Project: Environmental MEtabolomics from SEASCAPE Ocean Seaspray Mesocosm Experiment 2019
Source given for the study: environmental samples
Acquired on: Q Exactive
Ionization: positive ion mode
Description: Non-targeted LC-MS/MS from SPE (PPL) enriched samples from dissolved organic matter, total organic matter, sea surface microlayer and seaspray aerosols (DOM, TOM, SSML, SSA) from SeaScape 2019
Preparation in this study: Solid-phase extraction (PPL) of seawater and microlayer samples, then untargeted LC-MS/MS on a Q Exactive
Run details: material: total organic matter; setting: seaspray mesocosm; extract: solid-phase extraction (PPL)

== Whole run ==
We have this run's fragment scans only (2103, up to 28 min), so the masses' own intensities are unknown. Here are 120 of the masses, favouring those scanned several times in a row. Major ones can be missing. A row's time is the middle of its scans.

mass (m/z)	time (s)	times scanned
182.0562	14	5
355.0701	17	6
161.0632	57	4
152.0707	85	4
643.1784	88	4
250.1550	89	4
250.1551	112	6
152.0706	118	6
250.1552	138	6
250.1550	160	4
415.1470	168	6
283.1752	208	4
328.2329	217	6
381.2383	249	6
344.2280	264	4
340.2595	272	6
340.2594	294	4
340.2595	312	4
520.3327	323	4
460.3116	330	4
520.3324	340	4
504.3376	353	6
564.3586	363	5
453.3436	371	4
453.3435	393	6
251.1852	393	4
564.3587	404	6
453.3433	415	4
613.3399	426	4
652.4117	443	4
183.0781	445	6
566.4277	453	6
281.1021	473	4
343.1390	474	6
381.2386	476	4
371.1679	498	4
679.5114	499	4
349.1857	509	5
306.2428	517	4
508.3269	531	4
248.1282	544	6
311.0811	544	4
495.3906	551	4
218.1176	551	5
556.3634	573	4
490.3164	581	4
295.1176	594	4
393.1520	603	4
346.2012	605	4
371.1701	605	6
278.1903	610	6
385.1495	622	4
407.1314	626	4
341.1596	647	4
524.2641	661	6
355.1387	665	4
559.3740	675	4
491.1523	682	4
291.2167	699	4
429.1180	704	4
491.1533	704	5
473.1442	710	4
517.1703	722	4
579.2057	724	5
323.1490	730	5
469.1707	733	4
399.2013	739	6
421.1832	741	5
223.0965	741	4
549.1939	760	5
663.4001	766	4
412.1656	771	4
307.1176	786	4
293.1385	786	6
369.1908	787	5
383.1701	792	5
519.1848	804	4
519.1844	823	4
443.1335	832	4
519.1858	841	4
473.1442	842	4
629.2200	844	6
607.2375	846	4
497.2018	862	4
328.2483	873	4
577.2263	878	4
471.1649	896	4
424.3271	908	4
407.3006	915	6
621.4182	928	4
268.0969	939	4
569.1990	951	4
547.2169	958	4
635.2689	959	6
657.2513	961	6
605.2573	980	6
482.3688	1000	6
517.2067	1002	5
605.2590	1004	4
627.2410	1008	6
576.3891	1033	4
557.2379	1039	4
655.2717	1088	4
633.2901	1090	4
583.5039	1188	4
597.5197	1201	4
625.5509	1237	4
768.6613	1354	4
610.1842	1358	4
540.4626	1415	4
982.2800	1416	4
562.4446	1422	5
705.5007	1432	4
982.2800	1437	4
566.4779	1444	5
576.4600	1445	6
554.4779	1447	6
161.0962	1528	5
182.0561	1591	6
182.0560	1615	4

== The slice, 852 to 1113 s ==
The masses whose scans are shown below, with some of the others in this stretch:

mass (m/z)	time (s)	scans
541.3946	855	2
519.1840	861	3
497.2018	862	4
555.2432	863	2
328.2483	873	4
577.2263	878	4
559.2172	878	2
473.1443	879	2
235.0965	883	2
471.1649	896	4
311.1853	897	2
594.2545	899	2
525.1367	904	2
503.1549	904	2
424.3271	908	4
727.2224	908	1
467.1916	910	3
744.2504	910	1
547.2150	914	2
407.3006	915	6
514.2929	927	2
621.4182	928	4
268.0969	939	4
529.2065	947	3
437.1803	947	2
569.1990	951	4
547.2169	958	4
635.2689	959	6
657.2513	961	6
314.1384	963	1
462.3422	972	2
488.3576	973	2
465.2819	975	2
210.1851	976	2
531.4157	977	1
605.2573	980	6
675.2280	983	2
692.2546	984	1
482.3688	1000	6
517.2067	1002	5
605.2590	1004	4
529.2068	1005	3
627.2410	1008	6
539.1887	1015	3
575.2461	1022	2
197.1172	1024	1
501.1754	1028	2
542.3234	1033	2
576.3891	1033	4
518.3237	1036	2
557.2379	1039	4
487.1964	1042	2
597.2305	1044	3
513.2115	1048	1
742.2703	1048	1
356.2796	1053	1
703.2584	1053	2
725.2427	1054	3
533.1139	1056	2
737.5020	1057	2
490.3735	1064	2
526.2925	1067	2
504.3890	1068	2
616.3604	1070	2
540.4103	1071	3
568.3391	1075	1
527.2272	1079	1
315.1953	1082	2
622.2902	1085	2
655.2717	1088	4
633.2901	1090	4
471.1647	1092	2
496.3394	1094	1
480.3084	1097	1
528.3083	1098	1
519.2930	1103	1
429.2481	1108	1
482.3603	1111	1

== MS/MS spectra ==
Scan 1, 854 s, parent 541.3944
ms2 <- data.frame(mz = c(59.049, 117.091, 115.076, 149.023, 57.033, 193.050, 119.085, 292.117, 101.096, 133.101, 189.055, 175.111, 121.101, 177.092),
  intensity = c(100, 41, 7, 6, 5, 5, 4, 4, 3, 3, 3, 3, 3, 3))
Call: The ion is C27H57O10+. (p = 0.95). Class: Organooxygen compounds.
Assigned peaks: 57.033: C3H5O+; 59.049: C3H7O+; 115.076: C6H11O2+; 117.091: C6H13O2+; 149.023: C8H5O3+; 193.050: C10H9O4+

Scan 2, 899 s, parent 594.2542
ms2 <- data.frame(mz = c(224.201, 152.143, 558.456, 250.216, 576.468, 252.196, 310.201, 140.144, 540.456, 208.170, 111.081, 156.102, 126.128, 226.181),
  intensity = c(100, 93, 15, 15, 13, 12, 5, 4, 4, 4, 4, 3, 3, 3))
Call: The ion is C29H40NO12+. Another ion of the same compound would help confirm this. (p = 0.93).
Assigned peaks: 152.143: C10H18N+; 224.201: C14H26NO+; 250.216: C16H28NO+; 252.196: C15H26NO2+; 310.201: C17H28NO4+

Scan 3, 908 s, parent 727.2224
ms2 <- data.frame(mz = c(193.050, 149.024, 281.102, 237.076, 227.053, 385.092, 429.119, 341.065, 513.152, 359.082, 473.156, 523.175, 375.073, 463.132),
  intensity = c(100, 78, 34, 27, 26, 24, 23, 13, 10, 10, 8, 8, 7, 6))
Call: Tentative composition C36H39O16+. Another ion of the same compound would help confirm this. (p = 0.90).
Assigned peaks: 149.024: C8H5O3+; 193.050: C10H9O4+; 237.076: C12H13O5+; 281.102: C14H17O6+; 341.065: C18H13O7+; 359.082: C11H19O13+; 385.092: C20H17O8+; 429.119: C22H21O9+

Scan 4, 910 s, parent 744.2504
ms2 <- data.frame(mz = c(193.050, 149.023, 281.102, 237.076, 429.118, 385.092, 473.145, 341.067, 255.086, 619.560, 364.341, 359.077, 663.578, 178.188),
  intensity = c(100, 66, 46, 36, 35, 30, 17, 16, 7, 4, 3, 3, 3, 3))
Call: Likely formula C36H38O16 ([M+NH4]+, ion C36H42NO16+). (p = 0.96).
Assigned peaks: 149.023: C8H5O3+; 193.050: C10H9O4+; 237.076: C12H13O5+; 255.086: C12H15O6+; 281.102: C14H17O6+; 341.067: C21H11NO4+•; 385.092: C20H17O8+; 429.118: C22H21O9+; 473.145: C24H25O10+

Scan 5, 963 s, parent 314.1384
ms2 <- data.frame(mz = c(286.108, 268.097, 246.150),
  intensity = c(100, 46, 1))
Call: Likely formula C18H19NO4 ([M+H]+, ion C18H20NO4+). (p = 0.93).
Structure candidates for C18H19NO4 [M+H]+, most likely first: 0.36 Coumarin 314, CCOC(=O)c1cc2cc3c4c(c2oc1=O)CCCN4CCC3; 0.64 not listed
Assigned peaks: 268.097: C16H14NO3+ loss of C2H6O; 286.108: C16H16NO4+ loss of C2H4

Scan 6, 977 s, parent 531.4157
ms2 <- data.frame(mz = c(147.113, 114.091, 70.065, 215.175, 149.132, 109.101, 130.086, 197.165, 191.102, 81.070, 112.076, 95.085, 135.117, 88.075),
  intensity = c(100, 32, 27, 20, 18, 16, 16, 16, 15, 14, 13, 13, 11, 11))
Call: The ion is C32H55N2O4+. (p = 0.95).
Assigned peaks: 70.065: C4H8N+; 81.070: C6H9+; 88.075: C4H10NO+; 95.085: C7H11+; 109.101: C8H13+; 112.076: C6H10NO+; 114.091: C6H12NO+; 130.086: C6H12NO2+; 135.117: C10H15+; 147.113: C6H15N2O2+; 149.132: C11H17+; 191.102: C7H15N2O4+; 197.165: C11H21N2O+; 215.175: C11H23N2O2+

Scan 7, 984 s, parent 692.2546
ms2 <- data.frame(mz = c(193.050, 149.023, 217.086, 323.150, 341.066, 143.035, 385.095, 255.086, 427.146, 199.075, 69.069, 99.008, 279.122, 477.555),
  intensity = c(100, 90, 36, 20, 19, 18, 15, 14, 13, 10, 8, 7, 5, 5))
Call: Low-mass fragments fit 99.008 C4H3O3+, 69.069 C5H9+.

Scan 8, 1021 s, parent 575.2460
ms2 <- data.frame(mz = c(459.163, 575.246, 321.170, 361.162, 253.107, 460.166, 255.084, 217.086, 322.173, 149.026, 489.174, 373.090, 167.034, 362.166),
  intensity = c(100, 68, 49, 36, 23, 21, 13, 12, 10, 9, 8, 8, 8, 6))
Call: Likely formula C28H40O11 ([M+Na]+, ion C28H40NaO11+). (p = 0.95).
Assigned peaks: 167.034: C8H7O4+; 217.086: C13H13O3+; 253.107: C13H17O5+; 255.084: C10H16NaO6+; 321.170: C18H25O5+; 361.162: C18H26NaO6+; 373.090: C17H18NaO8+; 459.163: C22H28NaO9+; 575.246: C28H40NaO11+ precursor

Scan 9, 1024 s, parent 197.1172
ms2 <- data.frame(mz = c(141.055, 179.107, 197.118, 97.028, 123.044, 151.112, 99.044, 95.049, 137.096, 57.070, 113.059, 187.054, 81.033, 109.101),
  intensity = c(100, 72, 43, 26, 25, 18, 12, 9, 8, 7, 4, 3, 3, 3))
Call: The ion is C11H17O3+. (p = 1.00).
Assigned peaks: 57.070: C4H9+; 95.049: C6H7O+; 97.028: C5H5O2+; 99.044: C5H7O2+ loss of C6H10O; 123.044: C7H7O2+ loss of C4H10O; 137.096: C9H13O+ loss of C2H4O2; 141.055: C7H9O3+ loss of C4H8; 151.112: C10H15O+ loss of CH2O2; 179.107: C11H15O2+ loss of H2O; 197.118: C11H17O3+ precursor

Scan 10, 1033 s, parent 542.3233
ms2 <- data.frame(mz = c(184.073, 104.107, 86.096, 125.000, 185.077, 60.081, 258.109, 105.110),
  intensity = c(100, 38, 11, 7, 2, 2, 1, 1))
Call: Level 3: LPC 20:5 | C28H48NO7P | [M+H]+.
Assigned peaks: 86.096: C5H12N+; 104.107: C5H14NO+; 125.000: C2H6O4P+; 184.073: C5H15NO4P+

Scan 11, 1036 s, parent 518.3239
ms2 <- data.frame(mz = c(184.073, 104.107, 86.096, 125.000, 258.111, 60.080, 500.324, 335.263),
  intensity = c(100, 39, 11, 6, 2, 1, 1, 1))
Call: LPC 18:3, C26H48NO7P, [M+H]+; lysophosphatidylcholine by its class-specific fragments.
Assigned peaks: 86.096: C5H12N+; 104.107: C5H14NO+; 125.000: C2H6O4P+; 184.073: C5H15NO4P+

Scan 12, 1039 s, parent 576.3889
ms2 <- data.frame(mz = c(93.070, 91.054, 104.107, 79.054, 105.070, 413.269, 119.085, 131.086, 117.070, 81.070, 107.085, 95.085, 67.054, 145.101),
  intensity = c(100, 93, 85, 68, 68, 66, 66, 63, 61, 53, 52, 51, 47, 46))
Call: The ion is C33H54NO7+. (p = 0.91).
Assigned peaks: 67.054: C5H7+; 79.054: C6H7+; 81.070: C6H9+; 91.054: C7H7+; 93.070: C7H9+; 95.085: C7H11+; 104.107: C5H14NO+; 105.070: C8H9+; 107.085: C8H11+; 117.070: C9H9+; 119.085: C9H11+; 131.086: C10H11+; 145.101: C11H13+; 413.269: C26H37O4+

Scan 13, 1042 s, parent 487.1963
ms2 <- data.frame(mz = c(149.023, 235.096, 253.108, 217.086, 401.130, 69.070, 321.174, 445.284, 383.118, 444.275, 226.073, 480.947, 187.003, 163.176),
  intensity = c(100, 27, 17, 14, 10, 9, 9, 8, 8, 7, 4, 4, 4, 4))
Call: The ion is C26H31O9+. (p = 0.94).
Assigned peaks: 69.070: C5H9+; 149.023: C8H5O3+; 217.086: C13H13O3+; 235.096: C13H15O4+; 253.108: C13H17O5+

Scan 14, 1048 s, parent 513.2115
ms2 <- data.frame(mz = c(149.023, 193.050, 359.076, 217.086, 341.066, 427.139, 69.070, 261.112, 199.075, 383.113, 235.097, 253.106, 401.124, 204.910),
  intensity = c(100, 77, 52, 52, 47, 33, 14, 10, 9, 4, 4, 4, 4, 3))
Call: Tentative composition C28H33O9+. (p = 0.56).
Assigned peaks: 69.070: C5H9+; 149.023: C8H5O3+; 193.050: C10H9O4+; 199.075: C13H11O2+; 217.086: C13H13O3+; 261.112: C15H17O4+; 341.066: C18H13O7+; 359.076: C18H15O8+; 383.113: C21H19O7+; 427.139: C23H23O8+ loss of C5H10O

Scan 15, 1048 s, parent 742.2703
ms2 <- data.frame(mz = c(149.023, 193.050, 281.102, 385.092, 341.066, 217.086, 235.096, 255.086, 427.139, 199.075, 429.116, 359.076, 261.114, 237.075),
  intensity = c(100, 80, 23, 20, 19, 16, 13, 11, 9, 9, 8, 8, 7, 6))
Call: Candidate ion formulas, none certain: C37H44NO15+ 0.52. Assuming C37H44NO15+: assigned ions: 429.116 C22H21O9+, 427.139 C23H23O8+, 385.092 C20H17O8+, 359.076 C18H15O8+, 341.066 C18H13O7+, 281.102 C14H17O6+, 255.086 C12H15O6+, 237.075 C12H13O5+, 235.096 C13H15O4+, 217.086 C13H13O3+, 199.075 C13H11O2+, 193.050 C10H9O4+, 149.023 C8H5O3+.

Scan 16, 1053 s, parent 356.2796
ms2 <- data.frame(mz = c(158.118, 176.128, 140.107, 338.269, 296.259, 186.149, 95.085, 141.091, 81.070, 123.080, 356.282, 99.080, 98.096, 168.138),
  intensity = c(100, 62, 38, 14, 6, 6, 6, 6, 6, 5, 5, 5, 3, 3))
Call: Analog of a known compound (CC(C)CC1NC(=O)CCCCCCCC(C)OC(=O)CC1O); mass difference +28.0313, +C2H4. Formula C20H37NO4, [M+H]+. The link is tentative.
Assigned peaks: 123.080: C8H11O+; 140.107: C8H14NO+; 158.118: C8H16NO2+; 168.138: C10H18NO+; 176.128: C8H18NO3+; 186.149: C10H20NO2+; 338.269: C20H36NO3+ loss of H2O; 356.282: C20H38NO4+ precursor

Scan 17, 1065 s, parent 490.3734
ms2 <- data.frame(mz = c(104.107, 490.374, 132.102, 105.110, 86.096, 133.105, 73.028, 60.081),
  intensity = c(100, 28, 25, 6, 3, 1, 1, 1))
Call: The ion is C26H52NO7+. (p = 0.99).
Assigned peaks: 104.107: C5H14NO+; 132.102: C6H14NO2+; 490.374: C26H52NO7+ precursor

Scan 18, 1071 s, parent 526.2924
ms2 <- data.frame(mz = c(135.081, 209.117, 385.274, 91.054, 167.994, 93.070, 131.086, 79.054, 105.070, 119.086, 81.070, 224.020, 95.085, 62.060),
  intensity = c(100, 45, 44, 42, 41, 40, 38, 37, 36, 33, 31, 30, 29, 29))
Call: lysophosphatidylethanolamine; LPE 22:6; C27H44NO7P; [M+H]+.
Assigned peaks: 62.060: C2H8NO+; 79.054: C6H7+; 81.070: C6H9+; 91.054: C7H7+; 93.070: C7H9+; 95.085: C7H11+; 105.070: C8H9+; 119.086: C9H11+; 131.086: C10H11+; 135.081: C9H11O+; 209.117: C12H17O3+; 385.274: C25H37O3+

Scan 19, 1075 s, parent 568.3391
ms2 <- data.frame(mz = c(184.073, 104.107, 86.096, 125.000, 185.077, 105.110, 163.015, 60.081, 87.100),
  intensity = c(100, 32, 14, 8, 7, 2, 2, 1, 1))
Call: Level 3: LPC 22:6 | C30H50NO7P | [M+H]+.
Assigned peaks: 86.096: C5H12N+; 104.107: C5H14NO+; 125.000: C2H6O4P+; 184.073: C5H15NO4P+

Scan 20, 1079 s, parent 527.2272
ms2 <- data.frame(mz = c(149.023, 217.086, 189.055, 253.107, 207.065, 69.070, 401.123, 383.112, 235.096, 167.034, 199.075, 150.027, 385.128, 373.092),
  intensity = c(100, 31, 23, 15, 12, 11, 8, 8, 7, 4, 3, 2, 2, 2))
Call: Tentative composition C29H35O9+. (p = 0.64).
Assigned peaks: 69.070: C5H9+; 149.023: C8H5O3+; 167.034: C8H7O4+; 189.055: C11H9O3+; 207.065: C11H11O4+; 217.086: C13H13O3+; 235.096: C13H15O4+; 253.107: C13H17O5+; 383.112: C21H19O7+; 401.123: C21H21O8+

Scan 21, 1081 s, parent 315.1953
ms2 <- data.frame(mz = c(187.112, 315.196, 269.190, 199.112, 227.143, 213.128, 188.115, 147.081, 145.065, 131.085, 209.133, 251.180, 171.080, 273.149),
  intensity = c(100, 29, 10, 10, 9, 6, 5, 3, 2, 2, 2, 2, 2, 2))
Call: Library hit: 1,4a-dimethyl-9-oxo-7-propan-2-yl-3,4,10,10a-tetrahydro-2H-phenanthrene-1-carboxylic acid; C20H26O3; [M+H]+; CC(C)c1ccc2c(c1)C(=O)CC1C(C)(C(=O)O)CCCC21C.
Assigned peaks: 131.085: C10H11+; 145.065: C10H9O+; 147.081: C10H11O+; 171.080: C12H11O+; 187.112: C13H15O+; 199.112: C14H15O+; 209.133: C16H17+; 213.128: C15H17O+; 227.143: C16H19O+ loss of C4H8O2; 251.180: C19H23+ loss of CH2O2 + H2O; 269.190: C19H25O+ loss of CH2O2; 273.149: C17H21O3+ loss of C3H6; 315.196: C20H27O3+ precursor

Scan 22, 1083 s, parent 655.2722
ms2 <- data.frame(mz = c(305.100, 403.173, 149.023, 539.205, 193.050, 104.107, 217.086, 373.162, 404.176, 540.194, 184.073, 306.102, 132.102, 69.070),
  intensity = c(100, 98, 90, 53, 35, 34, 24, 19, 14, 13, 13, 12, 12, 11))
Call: Likely formula C33H44O12 ([M+Na]+, ion C33H44NaO12+). (p = 0.91).
Assigned peaks: 69.070: C5H9+; 149.023: C8H5O3+; 193.050: C10H9O4+; 217.086: C13H13O3+; 305.100: C14H18NaO6+; 373.162: C19H26NaO6+; 403.173: C20H28NaO7+

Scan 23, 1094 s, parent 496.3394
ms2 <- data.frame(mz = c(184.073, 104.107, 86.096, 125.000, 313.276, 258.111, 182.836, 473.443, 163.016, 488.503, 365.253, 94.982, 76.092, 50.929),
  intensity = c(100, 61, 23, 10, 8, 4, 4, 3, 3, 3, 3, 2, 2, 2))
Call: Fragments are those of a lysophosphatidylcholine. Mass fits LPC 16:0, C24H50NO7P, as [M+H]+.
Assigned peaks: 86.096: C5H12N+; 104.107: C5H14NO+; 125.000: C2H6O4P+; 184.073: C5H15NO4P+

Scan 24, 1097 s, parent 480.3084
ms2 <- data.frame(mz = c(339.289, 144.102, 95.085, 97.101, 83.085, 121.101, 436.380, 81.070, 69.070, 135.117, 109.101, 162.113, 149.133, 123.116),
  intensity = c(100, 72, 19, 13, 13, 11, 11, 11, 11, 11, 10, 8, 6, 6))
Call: Level 3: LPE 18:1 | C23H46NO7P | [M+H]+.
Assigned peaks: 69.070: C5H9+; 81.070: C6H9+; 83.085: C6H11+; 95.085: C7H11+; 97.101: C7H13+; 109.101: C8H13+; 121.101: C9H13+; 123.116: C9H15+; 135.117: C10H15+; 144.102: C7H14NO2+; 149.133: C11H17+; 162.113: C7H16NO3+; 339.289: C21H39O3+

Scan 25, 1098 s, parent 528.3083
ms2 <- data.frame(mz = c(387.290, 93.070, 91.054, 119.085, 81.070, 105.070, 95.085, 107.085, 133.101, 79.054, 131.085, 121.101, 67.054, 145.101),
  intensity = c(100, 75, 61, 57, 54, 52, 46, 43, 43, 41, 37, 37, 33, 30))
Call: Lipid: LPE 22:5 (C27H46NO7P, [M+H]+).
Assigned peaks: 67.054: C5H7+; 79.054: C6H7+; 81.070: C6H9+; 91.054: C7H7+; 93.070: C7H9+; 95.085: C7H11+; 105.070: C8H9+; 107.085: C8H11+; 119.085: C9H11+; 121.101: C9H13+; 131.085: C10H11+; 133.101: C10H13+; 145.101: C11H13+; 387.290: C25H39O3+

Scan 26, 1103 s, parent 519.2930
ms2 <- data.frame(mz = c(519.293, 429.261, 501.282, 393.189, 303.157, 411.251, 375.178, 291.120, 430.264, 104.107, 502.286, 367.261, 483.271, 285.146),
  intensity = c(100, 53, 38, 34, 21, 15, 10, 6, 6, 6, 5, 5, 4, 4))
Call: Likely formula C27H44O8 ([M+Na]+, ion C27H44NaO8+). (p = 0.97).
Assigned peaks: 285.146: C16H22NaO3+; 291.120: C14H20NaO5+; 303.157: C16H24NaO4+; 367.261: C23H36NaO2+; 375.178: C19H28NaO6+; 393.189: C19H30NaO7+; 411.251: C24H36NaO4+; 429.261: C24H38NaO5+ loss of C3H6O3; 501.282: C27H42NaO7+ loss of H2O; 519.293: C27H44NaO8+ precursor

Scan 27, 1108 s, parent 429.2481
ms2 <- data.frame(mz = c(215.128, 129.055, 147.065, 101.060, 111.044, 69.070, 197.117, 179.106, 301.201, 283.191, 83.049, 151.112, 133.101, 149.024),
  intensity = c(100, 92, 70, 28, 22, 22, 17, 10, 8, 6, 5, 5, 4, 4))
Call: The ion is C22H37O8+. (p = 0.99).
Assigned peaks: 69.070: C5H9+; 83.049: C5H7O+; 101.060: C5H9O2+; 111.044: C6H7O2+; 129.055: C6H9O3+; 133.101: C10H13+; 147.065: C6H11O4+; 151.112: C10H15O+; 179.106: C11H15O2+; 197.117: C11H17O3+; 215.128: C11H19O4+; 283.191: C16H27O4+; 301.201: C16H29O5+

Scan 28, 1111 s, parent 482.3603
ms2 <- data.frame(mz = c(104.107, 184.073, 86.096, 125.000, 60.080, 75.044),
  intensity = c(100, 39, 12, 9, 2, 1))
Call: [M+H]+ of LPC O-16:0, C24H52NO6P; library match, given at the level the spectrum supports.
Assigned peaks: 60.080: C3H10N+; 75.044: C3H7O2+; 86.096: C5H12N+; 104.107: C5H14NO+; 125.000: C2H6O4P+; 184.073: C5H15NO4P+

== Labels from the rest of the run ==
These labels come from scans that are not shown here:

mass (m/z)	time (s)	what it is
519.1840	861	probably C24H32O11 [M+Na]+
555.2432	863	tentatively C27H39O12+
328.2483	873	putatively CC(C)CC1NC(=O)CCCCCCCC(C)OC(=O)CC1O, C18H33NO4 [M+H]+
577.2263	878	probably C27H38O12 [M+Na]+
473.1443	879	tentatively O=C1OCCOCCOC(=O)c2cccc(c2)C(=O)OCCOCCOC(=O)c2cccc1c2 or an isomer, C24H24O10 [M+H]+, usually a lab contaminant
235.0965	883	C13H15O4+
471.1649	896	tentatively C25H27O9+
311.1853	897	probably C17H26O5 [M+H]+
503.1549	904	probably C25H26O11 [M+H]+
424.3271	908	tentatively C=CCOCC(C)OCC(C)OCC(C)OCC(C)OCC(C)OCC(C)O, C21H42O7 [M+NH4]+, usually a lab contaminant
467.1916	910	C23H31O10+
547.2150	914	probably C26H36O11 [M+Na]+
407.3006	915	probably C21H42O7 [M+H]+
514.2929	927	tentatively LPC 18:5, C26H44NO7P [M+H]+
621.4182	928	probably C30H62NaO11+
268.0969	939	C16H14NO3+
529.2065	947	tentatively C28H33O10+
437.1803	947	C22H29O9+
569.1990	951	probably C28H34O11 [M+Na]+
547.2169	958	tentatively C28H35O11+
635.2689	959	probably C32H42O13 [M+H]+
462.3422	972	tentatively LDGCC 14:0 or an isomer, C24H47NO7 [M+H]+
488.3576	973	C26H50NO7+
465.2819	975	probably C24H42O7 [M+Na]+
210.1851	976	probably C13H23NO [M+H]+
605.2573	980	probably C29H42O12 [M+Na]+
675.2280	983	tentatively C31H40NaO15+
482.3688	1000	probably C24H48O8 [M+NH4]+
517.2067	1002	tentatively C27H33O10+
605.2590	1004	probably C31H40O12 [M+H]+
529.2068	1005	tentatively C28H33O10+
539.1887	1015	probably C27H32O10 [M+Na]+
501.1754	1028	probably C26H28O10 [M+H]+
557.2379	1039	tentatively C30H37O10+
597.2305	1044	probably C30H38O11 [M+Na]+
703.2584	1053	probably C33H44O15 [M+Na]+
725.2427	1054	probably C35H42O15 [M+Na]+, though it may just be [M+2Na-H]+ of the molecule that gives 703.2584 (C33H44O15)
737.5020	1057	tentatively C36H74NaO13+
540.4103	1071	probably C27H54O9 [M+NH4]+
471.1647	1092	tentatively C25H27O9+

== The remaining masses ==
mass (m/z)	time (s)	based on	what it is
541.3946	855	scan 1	C27H57O10+
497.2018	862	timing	probably [M+H]+ of the molecule that gives 519.1840 (C24H32O11)
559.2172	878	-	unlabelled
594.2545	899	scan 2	probably C29H40NO12+
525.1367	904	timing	probably [M+Na]+ of the molecule that gives 503.1549 (C25H26O11)
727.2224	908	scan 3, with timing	probably [M+H]+ of the molecule that gives 744.2504 (C36H38O16)
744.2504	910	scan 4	probably C36H38O16 [M+NH4]+
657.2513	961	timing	probably [M+Na]+ of the molecule that gives 635.2689 (C32H42O13)
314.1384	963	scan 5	probably C18H19NO4 [M+H]+
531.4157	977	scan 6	C32H55N2O4+
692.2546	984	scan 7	unlabelled
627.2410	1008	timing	probably [M+Na]+ of the molecule that gives 605.2590 (C31H40O12)
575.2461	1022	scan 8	probably C28H40O11 [M+Na]+
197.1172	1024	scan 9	C11H17O3+
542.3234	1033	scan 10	LPC 20:5, C28H48NO7P [M+H]+
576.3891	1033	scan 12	C33H54NO7+
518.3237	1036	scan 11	LPC 18:3, C26H48NO7P [M+H]+
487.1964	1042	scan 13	C26H31O9+
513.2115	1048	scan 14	tentatively C28H33O9+
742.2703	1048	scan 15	unlabelled
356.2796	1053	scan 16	probably C20H37NO4 [M+H]+
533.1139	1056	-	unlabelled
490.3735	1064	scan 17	C26H52NO7+
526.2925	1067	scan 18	LPE 22:6, C27H44NO7P [M+H]+
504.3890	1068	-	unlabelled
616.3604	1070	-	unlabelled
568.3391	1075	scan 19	LPC 22:6, C30H50NO7P [M+H]+
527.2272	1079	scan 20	tentatively C29H35O9+
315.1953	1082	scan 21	putatively 1,4a-dimethyl-9-oxo-7-propan-2-yl-3,4,10,10a-tetrahydro-2H-phenanthrene-1-carboxylic acid, C20H26O3 [M+H]+
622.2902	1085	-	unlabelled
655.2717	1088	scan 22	probably C33H44O12 [M+Na]+
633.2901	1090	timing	probably [M+H]+ of the molecule that gives 655.2717 (C33H44O12)
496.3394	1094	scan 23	LPC 16:0, C24H50NO7P [M+H]+
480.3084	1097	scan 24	LPE 18:1, C23H46NO7P [M+H]+
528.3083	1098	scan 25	LPE 22:5, C27H46NO7P [M+H]+
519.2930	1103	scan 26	probably C27H44O8 [M+Na]+
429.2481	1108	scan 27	C22H37O8+
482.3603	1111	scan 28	putatively LPC O-16:0, C24H52NO6P [M+H]+

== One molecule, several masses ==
- At 861 s, 2 masses probably come from one molecule, C24H32O11: 519.1840 [M+Na]+ and 497.2018 [M+H]+.
- At 904 s, 2 masses probably come from one molecule, C25H26O11: 503.1549 [M+H]+ and 525.1367 [M+Na]+.
- At 910 s, 2 masses probably come from one molecule, C36H38O16: 744.2504 [M+NH4]+ and 727.2224 [M+H]+.
- At 959 s, 2 masses probably come from one molecule, C32H42O13: 635.2689 [M+H]+ and 657.2513 [M+Na]+.
- At 1004 s, 2 masses probably come from one molecule, C31H40O12: 605.2590 [M+H]+ and 627.2410 [M+Na]+.
- At 1088 s, 2 masses probably come from one molecule, C33H44O12: 655.2717 [M+Na]+ and 633.2901 [M+H]+.